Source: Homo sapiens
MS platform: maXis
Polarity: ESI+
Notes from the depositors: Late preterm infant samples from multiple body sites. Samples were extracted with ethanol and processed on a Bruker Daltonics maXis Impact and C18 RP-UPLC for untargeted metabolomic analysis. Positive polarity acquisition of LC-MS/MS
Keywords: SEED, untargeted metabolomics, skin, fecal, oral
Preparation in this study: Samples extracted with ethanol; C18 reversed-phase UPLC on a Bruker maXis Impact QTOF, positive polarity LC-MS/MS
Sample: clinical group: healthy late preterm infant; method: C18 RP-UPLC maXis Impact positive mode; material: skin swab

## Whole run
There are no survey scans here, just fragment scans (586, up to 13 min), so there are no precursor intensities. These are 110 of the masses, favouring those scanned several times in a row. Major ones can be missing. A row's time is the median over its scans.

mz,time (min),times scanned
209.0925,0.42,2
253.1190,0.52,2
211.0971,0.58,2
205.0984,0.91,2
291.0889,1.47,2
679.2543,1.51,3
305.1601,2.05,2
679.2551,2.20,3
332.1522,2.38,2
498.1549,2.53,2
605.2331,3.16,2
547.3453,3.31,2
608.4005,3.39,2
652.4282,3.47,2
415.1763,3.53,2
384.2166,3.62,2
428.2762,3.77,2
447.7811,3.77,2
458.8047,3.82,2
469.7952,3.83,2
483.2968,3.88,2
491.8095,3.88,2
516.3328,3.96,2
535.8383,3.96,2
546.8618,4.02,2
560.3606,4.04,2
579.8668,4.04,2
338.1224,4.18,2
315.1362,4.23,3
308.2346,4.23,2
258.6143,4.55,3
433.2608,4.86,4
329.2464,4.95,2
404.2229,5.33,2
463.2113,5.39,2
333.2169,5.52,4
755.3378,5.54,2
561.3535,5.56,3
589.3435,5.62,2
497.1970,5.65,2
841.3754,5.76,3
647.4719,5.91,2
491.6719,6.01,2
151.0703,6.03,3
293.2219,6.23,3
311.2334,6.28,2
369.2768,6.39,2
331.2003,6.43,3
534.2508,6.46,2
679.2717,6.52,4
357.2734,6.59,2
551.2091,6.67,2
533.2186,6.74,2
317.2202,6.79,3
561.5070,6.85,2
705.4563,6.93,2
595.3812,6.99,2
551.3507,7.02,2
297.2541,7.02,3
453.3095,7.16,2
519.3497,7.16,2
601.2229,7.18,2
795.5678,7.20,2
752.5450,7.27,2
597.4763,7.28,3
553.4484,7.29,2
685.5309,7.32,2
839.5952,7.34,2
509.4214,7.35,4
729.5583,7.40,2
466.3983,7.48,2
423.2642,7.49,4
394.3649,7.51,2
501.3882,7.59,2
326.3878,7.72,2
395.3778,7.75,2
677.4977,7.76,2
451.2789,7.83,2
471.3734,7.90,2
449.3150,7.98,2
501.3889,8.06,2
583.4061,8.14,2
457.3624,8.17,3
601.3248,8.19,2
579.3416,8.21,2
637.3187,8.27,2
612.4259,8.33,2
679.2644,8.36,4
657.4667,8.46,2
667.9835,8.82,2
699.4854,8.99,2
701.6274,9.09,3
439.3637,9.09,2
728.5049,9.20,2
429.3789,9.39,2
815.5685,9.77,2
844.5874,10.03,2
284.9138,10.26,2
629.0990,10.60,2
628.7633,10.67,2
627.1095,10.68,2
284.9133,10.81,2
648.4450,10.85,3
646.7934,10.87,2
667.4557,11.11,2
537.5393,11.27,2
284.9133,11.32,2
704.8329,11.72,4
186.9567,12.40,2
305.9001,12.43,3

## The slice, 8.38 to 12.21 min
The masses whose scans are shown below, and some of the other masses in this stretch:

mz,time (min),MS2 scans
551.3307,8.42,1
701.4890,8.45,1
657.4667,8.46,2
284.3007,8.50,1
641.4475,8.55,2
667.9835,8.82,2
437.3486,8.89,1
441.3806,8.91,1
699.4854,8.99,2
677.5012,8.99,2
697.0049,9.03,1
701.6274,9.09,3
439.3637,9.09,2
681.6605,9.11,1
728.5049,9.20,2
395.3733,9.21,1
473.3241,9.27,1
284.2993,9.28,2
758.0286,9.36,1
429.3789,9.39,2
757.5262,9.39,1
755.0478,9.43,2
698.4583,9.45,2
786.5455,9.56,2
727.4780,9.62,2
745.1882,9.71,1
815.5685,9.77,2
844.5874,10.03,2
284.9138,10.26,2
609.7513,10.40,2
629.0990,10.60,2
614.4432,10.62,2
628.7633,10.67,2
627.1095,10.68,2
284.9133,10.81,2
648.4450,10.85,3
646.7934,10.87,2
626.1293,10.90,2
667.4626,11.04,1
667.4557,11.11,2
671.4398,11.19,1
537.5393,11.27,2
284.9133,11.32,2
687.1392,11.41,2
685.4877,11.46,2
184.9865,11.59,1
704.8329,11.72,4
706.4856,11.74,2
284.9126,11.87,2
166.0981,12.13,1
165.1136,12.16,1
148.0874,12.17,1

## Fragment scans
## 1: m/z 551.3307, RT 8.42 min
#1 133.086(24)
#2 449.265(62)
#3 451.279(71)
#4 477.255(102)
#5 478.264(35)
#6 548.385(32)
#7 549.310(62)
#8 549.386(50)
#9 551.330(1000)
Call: Likely formula C33H43FN2O4 ([M+H]+, ion C33H44FN2O4+). A better scan would help confirm this. (p = 0.71).
Structure candidates for C33H43FN2O4 [M+H]+, most likely first:
Cc1nc2c(cc(C3CCC(C)(C)CC3)n2C)c(-c2cc(F)c3c(c2C)CCCO3)c1C(OC(C)(C)C)C(=O)O: 27%
something else: 73%
Fragment ions:
m/z 477.255 C29H34FN2O3+
m/z 551.330 C33H44FN2O4+ precursor

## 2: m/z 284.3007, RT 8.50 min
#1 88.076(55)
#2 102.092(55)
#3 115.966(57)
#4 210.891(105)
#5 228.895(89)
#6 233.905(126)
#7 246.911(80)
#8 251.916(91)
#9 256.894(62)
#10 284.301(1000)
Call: Likely inorganic or metal-containing ion. (p = 0.80)

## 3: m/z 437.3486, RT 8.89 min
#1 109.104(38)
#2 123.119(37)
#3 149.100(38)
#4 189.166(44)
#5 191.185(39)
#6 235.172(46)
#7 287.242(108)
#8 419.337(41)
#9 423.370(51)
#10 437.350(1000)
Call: Neutral losses: H2O to 419.337.

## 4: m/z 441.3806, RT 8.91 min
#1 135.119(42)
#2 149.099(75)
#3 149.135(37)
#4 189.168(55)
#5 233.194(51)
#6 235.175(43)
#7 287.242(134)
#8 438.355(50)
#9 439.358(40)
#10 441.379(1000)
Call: By mass alone: 135.119 C10H15+.

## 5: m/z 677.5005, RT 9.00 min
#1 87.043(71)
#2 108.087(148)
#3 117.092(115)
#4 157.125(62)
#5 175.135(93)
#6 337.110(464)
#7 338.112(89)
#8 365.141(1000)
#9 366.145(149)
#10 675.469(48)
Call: Tentative composition C37H70N2NaO7+. A better scan would help confirm this.

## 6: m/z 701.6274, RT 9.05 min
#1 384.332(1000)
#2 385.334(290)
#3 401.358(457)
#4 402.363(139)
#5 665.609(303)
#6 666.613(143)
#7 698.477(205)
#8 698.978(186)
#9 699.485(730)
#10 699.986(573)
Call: Tentative composition C44H81N2O4+.

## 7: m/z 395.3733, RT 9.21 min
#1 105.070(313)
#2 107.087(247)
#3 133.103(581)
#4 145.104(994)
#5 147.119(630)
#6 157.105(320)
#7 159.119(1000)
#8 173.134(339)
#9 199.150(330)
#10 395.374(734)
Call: By mass alone: 107.087 C8H11+.

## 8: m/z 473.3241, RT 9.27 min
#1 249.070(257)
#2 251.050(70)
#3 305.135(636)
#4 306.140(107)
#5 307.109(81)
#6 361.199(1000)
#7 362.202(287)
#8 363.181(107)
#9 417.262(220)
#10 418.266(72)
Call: Tentative composition C29H46O3P+. A better scan would help confirm this. Much of the strong signal is not assigned to this ion.

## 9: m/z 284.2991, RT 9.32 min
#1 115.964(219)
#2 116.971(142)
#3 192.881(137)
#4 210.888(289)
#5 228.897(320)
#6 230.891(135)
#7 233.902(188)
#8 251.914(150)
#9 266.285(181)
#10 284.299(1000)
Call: Likely inorganic or metal-containing ion. (p = 0.80)

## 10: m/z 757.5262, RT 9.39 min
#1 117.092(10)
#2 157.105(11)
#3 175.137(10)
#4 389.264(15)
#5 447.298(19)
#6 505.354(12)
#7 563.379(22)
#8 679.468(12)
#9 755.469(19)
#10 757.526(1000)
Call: Tentative composition C42H75N2NaO6P+. This ion alone may not settle the call.

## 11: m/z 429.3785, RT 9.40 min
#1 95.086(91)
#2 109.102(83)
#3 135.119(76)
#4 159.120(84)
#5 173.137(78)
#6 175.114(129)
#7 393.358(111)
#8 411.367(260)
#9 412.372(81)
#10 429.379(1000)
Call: Likely formula C29H48O2 ([M+H]+, ion C29H49O2+). (p = 0.85). Likely class: Steroids and steroid derivatives.
Structure candidates for C29H48O2 [M+H]+, most likely first:
CCC(CCC(C)C1CCC2C3C(=O)C=C4CC(O)CCC4(C)C3CCC12C)C(C)C: 23%
6alpha-hydroxystigmast-4-en-3-one, CCC(CCC(C)C1CCC2C3CC(O)C4=CC(=O)CCC4(C)C3CCC12C)C(C)C: 10%
CCC(CCC(C)C1CCC2C3C(C=O)=C4CC(O)CCC4(C)C3CCC12C)C(C)C: 5%
something else: 62%
Fragment ions:
m/z 95.086 C7H11+
m/z 109.102 C8H13+
m/z 175.114 C12H15O+
m/z 411.367 C29H47O+

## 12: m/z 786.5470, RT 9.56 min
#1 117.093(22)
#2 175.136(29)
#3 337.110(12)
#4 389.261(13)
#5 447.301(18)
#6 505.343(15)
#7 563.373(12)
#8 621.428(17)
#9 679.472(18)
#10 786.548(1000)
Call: A weak lead: PC O-36:6, C44H78NO7P, [M+Na]+. This ion alone may not settle the call. (p = 0.69).
Fragment ions:
m/z 117.093 C6H13O2+
m/z 786.548 C44H78NNaO7P+ precursor

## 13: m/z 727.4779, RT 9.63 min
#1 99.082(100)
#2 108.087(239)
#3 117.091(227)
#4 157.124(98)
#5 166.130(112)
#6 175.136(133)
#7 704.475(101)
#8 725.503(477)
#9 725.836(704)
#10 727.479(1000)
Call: By mass alone: 157.124 C9H17O2+, 99.082 C6H11O+.

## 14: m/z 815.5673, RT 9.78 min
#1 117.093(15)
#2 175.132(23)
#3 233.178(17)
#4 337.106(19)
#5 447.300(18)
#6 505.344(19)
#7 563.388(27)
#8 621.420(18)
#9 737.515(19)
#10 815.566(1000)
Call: Tentative composition C46H81NaO8P+. This ion alone may not settle the call. (p = 0.55).
Fragment ions:
m/z 117.093 C6H13O2+
m/z 175.132 C9H19O3+
m/z 815.566 C46H81NaO8P+ precursor

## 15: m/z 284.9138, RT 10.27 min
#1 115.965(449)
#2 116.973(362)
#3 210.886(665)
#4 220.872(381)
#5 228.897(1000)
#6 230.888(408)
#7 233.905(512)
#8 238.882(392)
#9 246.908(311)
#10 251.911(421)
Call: Likely inorganic or metal-containing ion. (p = 0.80)

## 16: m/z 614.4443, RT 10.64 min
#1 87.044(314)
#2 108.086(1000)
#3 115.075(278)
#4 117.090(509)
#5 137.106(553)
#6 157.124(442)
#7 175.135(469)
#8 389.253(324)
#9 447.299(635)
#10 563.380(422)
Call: By mass alone: 157.124 C9H17O2+, 87.044 C4H7O2+.

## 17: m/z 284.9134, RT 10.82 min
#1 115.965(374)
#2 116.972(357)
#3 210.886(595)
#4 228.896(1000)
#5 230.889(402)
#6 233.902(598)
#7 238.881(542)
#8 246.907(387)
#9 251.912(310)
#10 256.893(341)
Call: Likely inorganic or metal-containing ion. (p = 0.80)

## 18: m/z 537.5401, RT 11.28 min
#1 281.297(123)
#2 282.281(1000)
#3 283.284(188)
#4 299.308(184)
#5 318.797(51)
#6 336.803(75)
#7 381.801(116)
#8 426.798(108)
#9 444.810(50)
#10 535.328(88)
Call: Tentatively N-[2-(hexadecanoylamino)ethyl]hexadecanamide, CCCCCCCCCCCCCCCC(=O)NCCNC(=O)CCCCCCCCCCCCCCC or a related isomer (C34H68N2O2, [M+H]+). (p = 0.66).
Fragment ions:
m/z 281.297 C18H37N2+
m/z 282.281 C18H36NO+
m/z 299.308 C18H39N2O+

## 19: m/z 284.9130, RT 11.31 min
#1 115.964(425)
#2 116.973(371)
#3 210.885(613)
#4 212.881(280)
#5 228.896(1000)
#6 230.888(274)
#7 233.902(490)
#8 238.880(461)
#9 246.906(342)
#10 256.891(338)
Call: Likely inorganic or metal-containing ion. (p = 0.80)

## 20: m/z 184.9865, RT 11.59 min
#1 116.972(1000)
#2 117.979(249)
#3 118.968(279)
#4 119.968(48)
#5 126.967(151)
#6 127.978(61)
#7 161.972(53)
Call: Likely inorganic or metal-containing ion. (p = 0.80)

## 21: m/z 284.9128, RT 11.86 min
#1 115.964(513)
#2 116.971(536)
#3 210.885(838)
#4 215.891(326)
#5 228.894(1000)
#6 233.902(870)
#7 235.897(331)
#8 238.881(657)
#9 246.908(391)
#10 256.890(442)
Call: Likely inorganic or metal-containing ion. (p = 0.80)

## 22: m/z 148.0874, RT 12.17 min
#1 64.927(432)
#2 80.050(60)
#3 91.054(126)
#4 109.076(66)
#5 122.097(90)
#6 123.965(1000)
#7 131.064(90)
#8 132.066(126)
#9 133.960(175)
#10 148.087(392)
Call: Tentative composition C8H10N3+. Possibly formed in the source. Much of the strong signal is not assigned to this ion.

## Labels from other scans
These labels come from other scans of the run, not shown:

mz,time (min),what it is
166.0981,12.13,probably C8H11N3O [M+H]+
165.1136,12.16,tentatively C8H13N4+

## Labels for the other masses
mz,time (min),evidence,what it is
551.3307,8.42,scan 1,probably C33H43FN2O4 [M+H]+
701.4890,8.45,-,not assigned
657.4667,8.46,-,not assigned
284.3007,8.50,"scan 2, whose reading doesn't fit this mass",not assigned
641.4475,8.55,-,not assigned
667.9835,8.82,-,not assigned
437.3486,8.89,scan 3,not assigned
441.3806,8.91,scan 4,not assigned
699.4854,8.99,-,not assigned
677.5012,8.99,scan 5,tentatively C37H70N2NaO7+
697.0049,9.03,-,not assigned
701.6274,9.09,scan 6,tentatively C44H81N2O4+
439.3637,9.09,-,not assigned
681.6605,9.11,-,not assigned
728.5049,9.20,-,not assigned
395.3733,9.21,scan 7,not assigned
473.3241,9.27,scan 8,tentatively C29H46O3P+ (the spectrum may be mixed)
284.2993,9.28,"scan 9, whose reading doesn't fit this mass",not assigned
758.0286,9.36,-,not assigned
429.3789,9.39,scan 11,probably C29H48O2 [M+H]+
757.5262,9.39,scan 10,tentatively C42H75N2NaO6P+
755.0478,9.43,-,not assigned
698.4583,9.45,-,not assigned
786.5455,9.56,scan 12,"tentatively PC O-36:6, C44H78NO7P [M+Na]+"
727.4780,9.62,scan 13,not assigned
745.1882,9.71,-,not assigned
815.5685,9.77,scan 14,tentatively C46H81NaO8P+
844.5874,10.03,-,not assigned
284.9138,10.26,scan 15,probably an inorganic or metal-containing ion
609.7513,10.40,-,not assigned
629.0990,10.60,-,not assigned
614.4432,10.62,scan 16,not assigned
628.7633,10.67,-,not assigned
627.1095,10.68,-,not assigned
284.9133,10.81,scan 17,probably an inorganic or metal-containing ion
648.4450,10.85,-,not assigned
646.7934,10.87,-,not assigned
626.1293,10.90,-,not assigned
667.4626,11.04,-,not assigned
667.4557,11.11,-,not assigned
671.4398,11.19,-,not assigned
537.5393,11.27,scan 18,"tentatively N-[2-(hexadecanoylamino)ethyl]hexadecanamide or an isomer, C34H68N2O2 [M+H]+, usually a lab contaminant"
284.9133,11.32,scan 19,probably an inorganic or metal-containing ion
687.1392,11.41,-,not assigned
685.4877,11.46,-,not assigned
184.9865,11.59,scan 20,probably an inorganic or metal-containing ion
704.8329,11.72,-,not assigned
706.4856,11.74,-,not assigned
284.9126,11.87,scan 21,probably an inorganic or metal-containing ion
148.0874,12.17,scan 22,tentatively C8H10N3+ (the spectrum may be mixed)